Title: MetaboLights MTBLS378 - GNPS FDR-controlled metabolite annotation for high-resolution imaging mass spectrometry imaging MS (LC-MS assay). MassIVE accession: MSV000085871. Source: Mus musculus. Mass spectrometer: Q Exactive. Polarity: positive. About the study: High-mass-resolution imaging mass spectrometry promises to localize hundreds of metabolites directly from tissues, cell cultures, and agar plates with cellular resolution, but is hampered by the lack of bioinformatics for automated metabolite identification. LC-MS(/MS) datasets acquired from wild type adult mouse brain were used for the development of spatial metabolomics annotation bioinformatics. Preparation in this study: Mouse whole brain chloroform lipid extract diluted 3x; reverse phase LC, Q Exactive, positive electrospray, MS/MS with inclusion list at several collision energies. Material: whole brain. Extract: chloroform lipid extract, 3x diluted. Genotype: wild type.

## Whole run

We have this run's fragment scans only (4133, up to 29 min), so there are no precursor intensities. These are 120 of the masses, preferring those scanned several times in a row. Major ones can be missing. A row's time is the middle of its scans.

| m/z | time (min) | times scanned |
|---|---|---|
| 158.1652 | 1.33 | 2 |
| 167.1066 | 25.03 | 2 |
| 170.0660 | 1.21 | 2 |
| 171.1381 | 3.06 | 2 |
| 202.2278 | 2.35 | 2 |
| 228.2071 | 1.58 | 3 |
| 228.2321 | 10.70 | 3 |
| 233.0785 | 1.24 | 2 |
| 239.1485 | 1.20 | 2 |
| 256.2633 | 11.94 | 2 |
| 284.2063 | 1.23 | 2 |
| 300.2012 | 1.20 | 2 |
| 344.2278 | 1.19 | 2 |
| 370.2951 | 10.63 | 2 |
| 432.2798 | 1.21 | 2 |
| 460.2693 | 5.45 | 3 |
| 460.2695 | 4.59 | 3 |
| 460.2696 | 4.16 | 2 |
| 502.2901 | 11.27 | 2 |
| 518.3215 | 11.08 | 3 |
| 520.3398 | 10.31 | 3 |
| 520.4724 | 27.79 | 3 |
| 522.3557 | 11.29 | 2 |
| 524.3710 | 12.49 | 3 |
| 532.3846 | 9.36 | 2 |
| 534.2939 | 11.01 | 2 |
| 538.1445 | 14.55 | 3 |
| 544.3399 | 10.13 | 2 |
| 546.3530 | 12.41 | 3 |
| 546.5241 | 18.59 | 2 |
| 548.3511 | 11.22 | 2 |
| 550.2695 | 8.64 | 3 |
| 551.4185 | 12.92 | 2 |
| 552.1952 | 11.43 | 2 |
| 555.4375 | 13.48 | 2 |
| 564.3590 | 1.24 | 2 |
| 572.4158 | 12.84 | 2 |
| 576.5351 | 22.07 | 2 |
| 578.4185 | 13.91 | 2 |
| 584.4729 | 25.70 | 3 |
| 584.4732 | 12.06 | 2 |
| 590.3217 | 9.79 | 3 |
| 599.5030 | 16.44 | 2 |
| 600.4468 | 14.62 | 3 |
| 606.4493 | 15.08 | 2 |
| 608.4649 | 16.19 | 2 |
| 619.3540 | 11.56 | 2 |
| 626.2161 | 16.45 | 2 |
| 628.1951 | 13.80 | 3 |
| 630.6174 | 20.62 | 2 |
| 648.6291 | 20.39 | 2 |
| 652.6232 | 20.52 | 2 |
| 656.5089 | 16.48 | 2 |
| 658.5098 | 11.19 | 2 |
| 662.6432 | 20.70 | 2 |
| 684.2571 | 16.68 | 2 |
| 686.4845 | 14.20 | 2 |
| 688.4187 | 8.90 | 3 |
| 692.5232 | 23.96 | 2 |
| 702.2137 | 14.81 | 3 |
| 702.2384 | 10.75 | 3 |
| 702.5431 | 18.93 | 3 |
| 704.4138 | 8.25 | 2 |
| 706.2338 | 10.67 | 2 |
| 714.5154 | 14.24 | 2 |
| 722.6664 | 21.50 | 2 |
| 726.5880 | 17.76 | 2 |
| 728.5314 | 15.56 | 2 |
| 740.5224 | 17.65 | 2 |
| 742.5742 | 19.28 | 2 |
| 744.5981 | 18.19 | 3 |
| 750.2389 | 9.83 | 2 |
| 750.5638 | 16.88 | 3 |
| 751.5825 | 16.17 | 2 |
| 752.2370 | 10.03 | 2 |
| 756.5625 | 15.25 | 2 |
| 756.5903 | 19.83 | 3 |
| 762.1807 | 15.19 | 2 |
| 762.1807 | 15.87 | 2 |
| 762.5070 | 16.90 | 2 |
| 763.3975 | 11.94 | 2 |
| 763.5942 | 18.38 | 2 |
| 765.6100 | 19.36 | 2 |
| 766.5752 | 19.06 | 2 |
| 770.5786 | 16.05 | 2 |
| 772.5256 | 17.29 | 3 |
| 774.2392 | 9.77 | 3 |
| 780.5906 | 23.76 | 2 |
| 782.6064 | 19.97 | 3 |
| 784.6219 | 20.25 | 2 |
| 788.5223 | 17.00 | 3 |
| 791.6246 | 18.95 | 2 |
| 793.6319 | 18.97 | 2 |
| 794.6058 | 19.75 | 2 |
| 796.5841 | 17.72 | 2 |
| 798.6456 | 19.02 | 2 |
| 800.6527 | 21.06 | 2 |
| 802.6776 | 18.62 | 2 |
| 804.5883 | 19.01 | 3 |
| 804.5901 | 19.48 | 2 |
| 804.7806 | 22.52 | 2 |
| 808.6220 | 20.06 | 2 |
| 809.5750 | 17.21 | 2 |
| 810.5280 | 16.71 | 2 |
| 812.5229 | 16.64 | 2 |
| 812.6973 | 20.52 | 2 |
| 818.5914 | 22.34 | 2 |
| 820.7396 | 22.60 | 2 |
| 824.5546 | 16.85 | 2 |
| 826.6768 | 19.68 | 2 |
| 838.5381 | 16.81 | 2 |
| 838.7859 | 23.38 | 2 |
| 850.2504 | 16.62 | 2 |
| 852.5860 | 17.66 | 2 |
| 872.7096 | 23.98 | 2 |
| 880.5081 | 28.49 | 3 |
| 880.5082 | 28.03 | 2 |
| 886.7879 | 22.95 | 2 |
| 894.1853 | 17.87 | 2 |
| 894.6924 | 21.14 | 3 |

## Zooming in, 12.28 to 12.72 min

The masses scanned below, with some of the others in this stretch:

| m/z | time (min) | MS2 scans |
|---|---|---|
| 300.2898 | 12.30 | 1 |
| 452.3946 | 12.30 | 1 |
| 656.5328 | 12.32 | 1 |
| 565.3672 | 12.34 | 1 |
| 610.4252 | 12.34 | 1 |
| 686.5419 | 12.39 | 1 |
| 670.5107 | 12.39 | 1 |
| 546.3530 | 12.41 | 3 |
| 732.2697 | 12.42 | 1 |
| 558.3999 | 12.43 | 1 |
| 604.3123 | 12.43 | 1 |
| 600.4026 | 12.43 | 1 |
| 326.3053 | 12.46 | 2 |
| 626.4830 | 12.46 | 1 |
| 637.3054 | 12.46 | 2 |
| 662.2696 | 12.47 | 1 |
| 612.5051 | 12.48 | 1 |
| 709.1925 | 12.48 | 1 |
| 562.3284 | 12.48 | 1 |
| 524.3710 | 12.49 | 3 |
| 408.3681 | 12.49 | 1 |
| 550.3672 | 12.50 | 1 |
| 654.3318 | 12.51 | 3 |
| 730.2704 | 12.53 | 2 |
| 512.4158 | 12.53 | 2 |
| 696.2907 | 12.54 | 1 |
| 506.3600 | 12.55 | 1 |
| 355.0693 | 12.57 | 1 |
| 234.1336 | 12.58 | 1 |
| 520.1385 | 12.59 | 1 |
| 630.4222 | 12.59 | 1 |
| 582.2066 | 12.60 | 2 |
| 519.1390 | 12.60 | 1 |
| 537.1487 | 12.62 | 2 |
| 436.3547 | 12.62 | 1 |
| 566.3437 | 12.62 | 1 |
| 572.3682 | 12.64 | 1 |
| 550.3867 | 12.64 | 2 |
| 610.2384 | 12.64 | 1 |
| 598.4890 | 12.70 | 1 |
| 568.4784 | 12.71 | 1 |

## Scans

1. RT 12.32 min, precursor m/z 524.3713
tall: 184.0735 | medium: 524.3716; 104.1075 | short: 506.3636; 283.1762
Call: The ion is C26H55NO7P+. Likely class: Glycerophospholipids.
Peak assignments:
- 524.3716: C26H55NO7P+ precursor
- 104.1075: C5H14NO+

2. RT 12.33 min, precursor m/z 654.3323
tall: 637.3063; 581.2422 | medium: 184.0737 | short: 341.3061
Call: Ion C33H54NO8P2+, likely [M+NH4]+ of C33H50O8P2; structure open. A better scan would help confirm this.
Candidates for C33H50O8P2 [M+NH4]+, with the chance of each:
- CC(C)(C)c1ccc(OP2(=O)OCC3(CO2)COP(=O)(Oc2ccc(C(C)(C)C)cc2C(C)(C)C)OC3)c(C(C)(C)C)c1: 32%
- CC(C)(C)c1cccc(C(C)(C)C)c1OP1(=O)OCC2(CO1)COP(=O)(Oc1c(C(C)(C)C)cccc1C(C)(C)C)OC2 (in silico): 4%
- none of these: 64%
Peak assignments:
- 637.3063: C33H51O8P2+ (loss of NH3)
- 581.2422: C29H43O8P2+ (loss of C4H11N)
- 341.3061: C21H41O3+

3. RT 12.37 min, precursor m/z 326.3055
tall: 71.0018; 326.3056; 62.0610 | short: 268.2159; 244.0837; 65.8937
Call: Fragments are those of a N-acylethanolamine. Mass fits NAE 18:1, C20H39NO2, as [M+H]+.
Peak assignments:
- 326.3056: C20H40NO2+ precursor
- 62.0610: C2H8NO+

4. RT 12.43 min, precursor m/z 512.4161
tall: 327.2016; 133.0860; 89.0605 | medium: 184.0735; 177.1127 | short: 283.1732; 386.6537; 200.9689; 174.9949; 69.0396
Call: Ion C26H58NO8+, likely [M+NH4]+ of C26H54O8; structure open.
Candidates for C26H54O8 [M+NH4]+, with the chance of each:
- Dodecylheptaglycol, CCCCCCCCCCCCOCCOCCOCCOCCOCCOCCOCCO: 13%
- CCCCCCCCCCC(C)OCCOCCOCCOCCOCCOCCOCCO (in silico): 7%
- CCCCCCCC(CCCC)OCCOCCOCCOCCOCCOCCOCCO: 6%
- none of these: 74%
Peak assignments:
- 327.2016: C14H31O8+
- 177.1127: C8H17O4+
- 133.0860: C6H13O3+
- 89.0605: C4H9O2+

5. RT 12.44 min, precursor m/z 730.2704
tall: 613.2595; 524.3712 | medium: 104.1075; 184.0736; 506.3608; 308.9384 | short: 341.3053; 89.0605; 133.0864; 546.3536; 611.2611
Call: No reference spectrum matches. Formula: undetermined. Fragments with one fitting formula: 133.0864 C6H13O3+, 104.1075 C5H14NO+, 89.0605 C4H9O2+.

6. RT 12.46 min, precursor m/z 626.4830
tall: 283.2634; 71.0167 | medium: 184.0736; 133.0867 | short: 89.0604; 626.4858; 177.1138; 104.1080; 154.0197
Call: Tentatively CCCCCCCCCCCCCCCC(=O)OCCOCCOCCOCCOCCOCCOCCOCCO or a related isomer (C32H64O10, [M+NH4]+). A better scan would help confirm this.
Peak assignments:
- 626.4858: C32H68NO10+ precursor
- 283.2634: C18H35O2+
- 133.0867: C6H13O3+
- 89.0604: C4H9O2+

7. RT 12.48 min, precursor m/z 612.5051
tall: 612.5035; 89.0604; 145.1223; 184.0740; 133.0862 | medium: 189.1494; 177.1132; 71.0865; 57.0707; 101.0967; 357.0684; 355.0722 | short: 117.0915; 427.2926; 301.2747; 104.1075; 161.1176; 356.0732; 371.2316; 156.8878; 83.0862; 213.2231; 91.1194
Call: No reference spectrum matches. Formula: undetermined. Fragments with one fitting formula: 161.1176 C8H17O3+, 145.1223 C8H17O2+, 133.0862 C6H13O3+, 117.0915 C6H13O2+, 104.1075 C5H14NO+, 101.0967 C6H13O+, 89.0604 C4H9O2+, 83.0862 C6H11+.

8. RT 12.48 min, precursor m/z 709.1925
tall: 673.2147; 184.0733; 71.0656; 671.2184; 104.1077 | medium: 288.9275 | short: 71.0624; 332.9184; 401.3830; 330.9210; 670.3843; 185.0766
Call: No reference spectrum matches. Formula: undetermined. Losses from the precursor: HCl to 673.2147. Fragments with one fitting formula: 104.1077 C5H14NO+.

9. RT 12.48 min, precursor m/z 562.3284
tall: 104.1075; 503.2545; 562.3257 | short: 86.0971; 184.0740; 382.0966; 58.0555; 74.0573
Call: Tentatively the lipid LPC 18:0 (C26H54NO7P, [M+K]+).
Peak assignments:
- 562.3257: C26H54KNO7P+ precursor
- 503.2545: C23H45KO7P+ (loss of C3H9N)
- 104.1075: C5H14NO+
- 86.0971: C5H12N+

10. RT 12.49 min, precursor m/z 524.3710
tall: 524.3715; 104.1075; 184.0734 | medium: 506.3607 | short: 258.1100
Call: Elutes with scan 9, and together they fit one molecule, C26H54NO7P, as [M+K]+ there and [M+H]+ here. LPC 18:0, C26H54NO7P, [M+H]+; lysophosphatidylcholine by its class-specific fragments.
Peak assignments:
- 524.3715: C26H55NO7P+ precursor
- 506.3607: C26H53NO6P+ (loss of H2O)
- 104.1075: C5H14NO+

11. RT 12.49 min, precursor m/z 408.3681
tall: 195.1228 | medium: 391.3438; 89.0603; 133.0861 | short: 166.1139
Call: Tentatively 2-[2-[2-(2-tetradecoxyethoxy)ethoxy]ethoxy]ethanol, CCCCCCCCCCCCCCOCCOCCOCCOCCO or a related isomer (C22H46O5, [M+NH4]+).
Peak assignments:
- 391.3438: C22H47O5+ (loss of NH3)
- 195.1228: C8H19O5+

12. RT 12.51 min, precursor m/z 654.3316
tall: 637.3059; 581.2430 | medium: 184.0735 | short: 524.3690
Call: Ion C33H54NO8P2+, likely [M+NH4]+ of C33H50O8P2; structure open. A better scan would help confirm this.
Candidates for C33H50O8P2 [M+NH4]+, with the chance of each:
- CC(C)(C)c1ccc(OP2(=O)OCC3(CO2)COP(=O)(Oc2ccc(C(C)(C)C)cc2C(C)(C)C)OC3)c(C(C)(C)C)c1: 32%
- CC(C)(C)c1cccc(C(C)(C)C)c1OP1(=O)OCC2(CO1)COP(=O)(Oc1c(C(C)(C)C)cccc1C(C)(C)C)OC2 (in silico): 4%
- none of these: 64%
Peak assignments:
- 637.3059: C33H51O8P2+ (loss of NH3)
- 581.2430: C29H43O8P2+ (loss of C4H11N)

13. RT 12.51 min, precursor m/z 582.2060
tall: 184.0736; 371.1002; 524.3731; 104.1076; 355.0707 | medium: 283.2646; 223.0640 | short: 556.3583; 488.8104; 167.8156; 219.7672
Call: Likely siloxane background ion. A better scan would help confirm this.

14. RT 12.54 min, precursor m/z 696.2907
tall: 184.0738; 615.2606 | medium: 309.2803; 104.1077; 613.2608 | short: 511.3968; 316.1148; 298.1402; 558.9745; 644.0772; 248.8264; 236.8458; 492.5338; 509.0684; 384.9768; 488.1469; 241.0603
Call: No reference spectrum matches. Candidate ion formulas, none certain: C26H50NO20+ 0.16. Fragments with one fitting formula: 104.1077 C5H14NO+.

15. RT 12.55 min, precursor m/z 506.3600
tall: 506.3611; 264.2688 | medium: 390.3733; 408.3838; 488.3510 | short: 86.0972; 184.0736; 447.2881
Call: Probably CerP 26:1;O2, C26H52NO6P, as [M+H]+.
Peak assignments:
- 506.3611: C26H53NO6P+ precursor
- 488.3510: C26H51NO5P+ (loss of H2O)
- 408.3838: C26H50NO2+ (loss of H3PO4)
- 264.2688: C18H34N+
- 86.0972: C5H12N+

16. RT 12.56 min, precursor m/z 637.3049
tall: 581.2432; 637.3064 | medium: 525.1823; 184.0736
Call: Ion formula probably C33H51O8P2+. Another ion of the same compound would help confirm this.
Peak assignments:
- 637.3064: C33H51O8P2+ precursor
- 581.2432: C29H43O8P2+ (loss of C4H8)
- 525.1823: C25H35O8P2+

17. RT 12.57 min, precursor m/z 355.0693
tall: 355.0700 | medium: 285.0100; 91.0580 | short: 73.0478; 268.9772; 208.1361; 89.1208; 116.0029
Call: Likely siloxane background ion.

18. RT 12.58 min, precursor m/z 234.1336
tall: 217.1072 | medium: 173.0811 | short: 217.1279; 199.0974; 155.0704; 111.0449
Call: The ion is C10H20NO5+.
Peak assignments:
- 217.1072: C10H17O5+ (loss of NH3)
- 173.0811: C8H13O4+ (loss of C2H7NO)

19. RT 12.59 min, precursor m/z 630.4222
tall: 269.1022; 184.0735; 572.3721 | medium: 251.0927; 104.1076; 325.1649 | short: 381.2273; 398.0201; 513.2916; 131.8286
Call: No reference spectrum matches. Formula: undetermined. Fragments with one fitting formula: 104.1076 C5H14NO+.

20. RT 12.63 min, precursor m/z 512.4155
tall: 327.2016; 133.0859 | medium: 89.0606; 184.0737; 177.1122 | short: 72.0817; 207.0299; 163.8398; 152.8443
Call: Ion C26H58NO8+, likely [M+NH4]+ of C26H54O8; structure open.
Candidates for C26H54O8 [M+NH4]+, with the chance of each:
- Dodecylheptaglycol, CCCCCCCCCCCCOCCOCCOCCOCCOCCOCCOCCO: 13%
- CCCCCCCCCCC(C)OCCOCCOCCOCCOCCOCCOCCO (in silico): 7%
- CCCCCCCC(CCCC)OCCOCCOCCOCCOCCOCCOCCO: 6%
- none of these: 74%
Peak assignments:
- 327.2016: C14H31O8+
- 177.1122: C8H17O4+
- 133.0859: C6H13O3+
- 89.0606: C4H9O2+

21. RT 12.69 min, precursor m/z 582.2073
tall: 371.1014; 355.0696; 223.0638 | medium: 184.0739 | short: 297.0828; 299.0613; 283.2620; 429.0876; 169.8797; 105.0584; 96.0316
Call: Likely siloxane background ion.

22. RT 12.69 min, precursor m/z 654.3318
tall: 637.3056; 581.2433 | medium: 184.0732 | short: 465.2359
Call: Ion C33H54NO8P2+, likely [M+NH4]+ of C33H50O8P2; structure open. A better scan would help confirm this.
Candidates for C33H50O8P2 [M+NH4]+, with the chance of each:
- CC(C)(C)c1ccc(OP2(=O)OCC3(CO2)COP(=O)(Oc2ccc(C(C)(C)C)cc2C(C)(C)C)OC3)c(C(C)(C)C)c1: 32%
- CC(C)(C)c1cccc(C(C)(C)C)c1OP1(=O)OCC2(CO1)COP(=O)(Oc1c(C(C)(C)C)cccc1C(C)(C)C)OC2 (in silico): 4%
- none of these: 64%
Peak assignments:
- 637.3056: C33H51O8P2+ (loss of NH3)
- 581.2433: C29H43O8P2+ (loss of C4H11N)

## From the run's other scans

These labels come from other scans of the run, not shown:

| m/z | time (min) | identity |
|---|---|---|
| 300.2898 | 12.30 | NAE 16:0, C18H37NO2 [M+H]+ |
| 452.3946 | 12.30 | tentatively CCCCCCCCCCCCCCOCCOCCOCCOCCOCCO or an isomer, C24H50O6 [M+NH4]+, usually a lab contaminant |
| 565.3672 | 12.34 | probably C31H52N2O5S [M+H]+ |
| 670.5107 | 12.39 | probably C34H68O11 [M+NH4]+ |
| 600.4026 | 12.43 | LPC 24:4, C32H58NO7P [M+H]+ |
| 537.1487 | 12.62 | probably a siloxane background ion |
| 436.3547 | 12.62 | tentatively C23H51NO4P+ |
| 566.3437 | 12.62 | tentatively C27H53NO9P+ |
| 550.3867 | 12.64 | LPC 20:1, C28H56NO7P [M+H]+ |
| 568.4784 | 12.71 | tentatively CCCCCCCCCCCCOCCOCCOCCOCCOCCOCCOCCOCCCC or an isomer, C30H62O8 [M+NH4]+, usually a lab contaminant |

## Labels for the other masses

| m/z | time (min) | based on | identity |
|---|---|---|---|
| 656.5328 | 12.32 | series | likely a PEG-type polymer or detergent, in a series 44.026 Da apart in neutral mass |
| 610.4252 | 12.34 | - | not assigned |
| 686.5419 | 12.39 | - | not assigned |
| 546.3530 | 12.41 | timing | probably [M+Na]+ of the molecule that gives 524.3710 (LPC 18:0) |
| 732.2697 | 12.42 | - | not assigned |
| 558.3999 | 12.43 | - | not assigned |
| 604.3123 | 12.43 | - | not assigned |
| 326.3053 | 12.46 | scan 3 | NAE 18:1, C20H39NO2 [M+H]+ |
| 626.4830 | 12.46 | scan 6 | tentatively CCCCCCCCCCCCCCCC(=O)OCCOCCOCCOCCOCCOCCOCCOCCO or an isomer, C32H64O10 [M+NH4]+, usually a lab contaminant |
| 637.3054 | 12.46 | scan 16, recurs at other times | tentatively C33H51O8P2+ (perhaps background, or a peak's tail) |
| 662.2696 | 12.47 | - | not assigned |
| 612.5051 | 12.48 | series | likely a PEG-type polymer or detergent, in a series 44.026 Da apart in neutral mass |
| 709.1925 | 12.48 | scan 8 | not assigned |
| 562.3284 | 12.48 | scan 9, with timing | probably [M+K]+ of the molecule that gives 524.3710 (LPC 18:0) |
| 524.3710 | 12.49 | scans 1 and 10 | LPC 18:0, C26H54NO7P [M+H]+ |
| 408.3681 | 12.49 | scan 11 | tentatively 2-[2-[2-(2-tetradecoxyethoxy)ethoxy]ethoxy]ethanol or an isomer, C22H46O5 [M+NH4]+, usually a lab contaminant |
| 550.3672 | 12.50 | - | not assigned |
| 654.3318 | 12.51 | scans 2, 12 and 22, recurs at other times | probably C33H50O8P2 [M+NH4]+ (perhaps background, or a peak's tail) |
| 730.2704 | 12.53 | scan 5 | not assigned |
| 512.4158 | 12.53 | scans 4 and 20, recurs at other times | probably C26H54O8 [M+NH4]+ (perhaps background, or a peak's tail) |
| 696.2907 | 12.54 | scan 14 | not assigned |
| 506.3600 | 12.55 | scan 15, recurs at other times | likely CerP 26:1;O2, C26H52NO6P [M+H]+, often an added standard (perhaps background, or a peak's tail) |
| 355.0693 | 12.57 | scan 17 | probably a siloxane background ion |
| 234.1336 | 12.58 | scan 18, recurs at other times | C10H20NO5+ (perhaps background, or a peak's tail) |
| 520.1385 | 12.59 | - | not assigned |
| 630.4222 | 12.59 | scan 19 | not assigned |
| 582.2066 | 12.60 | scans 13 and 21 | probably a siloxane background ion |
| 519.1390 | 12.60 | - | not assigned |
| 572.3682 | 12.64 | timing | probably [M+Na]+ of the molecule that gives 550.3867 (LPC 20:1) |
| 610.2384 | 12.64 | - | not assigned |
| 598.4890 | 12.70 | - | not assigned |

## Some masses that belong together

- At 12.49 min, 3 masses probably come from one molecule, LPC 18:0 (C26H54NO7P): 524.3710 [M+H]+, 546.3530 [M+Na]+ and 562.3284 [M+K]+.
- At 12.64 min, 2 masses probably come from one molecule, LPC 20:1 (C28H56NO7P): 550.3867 [M+H]+ and 572.3682 [M+Na]+.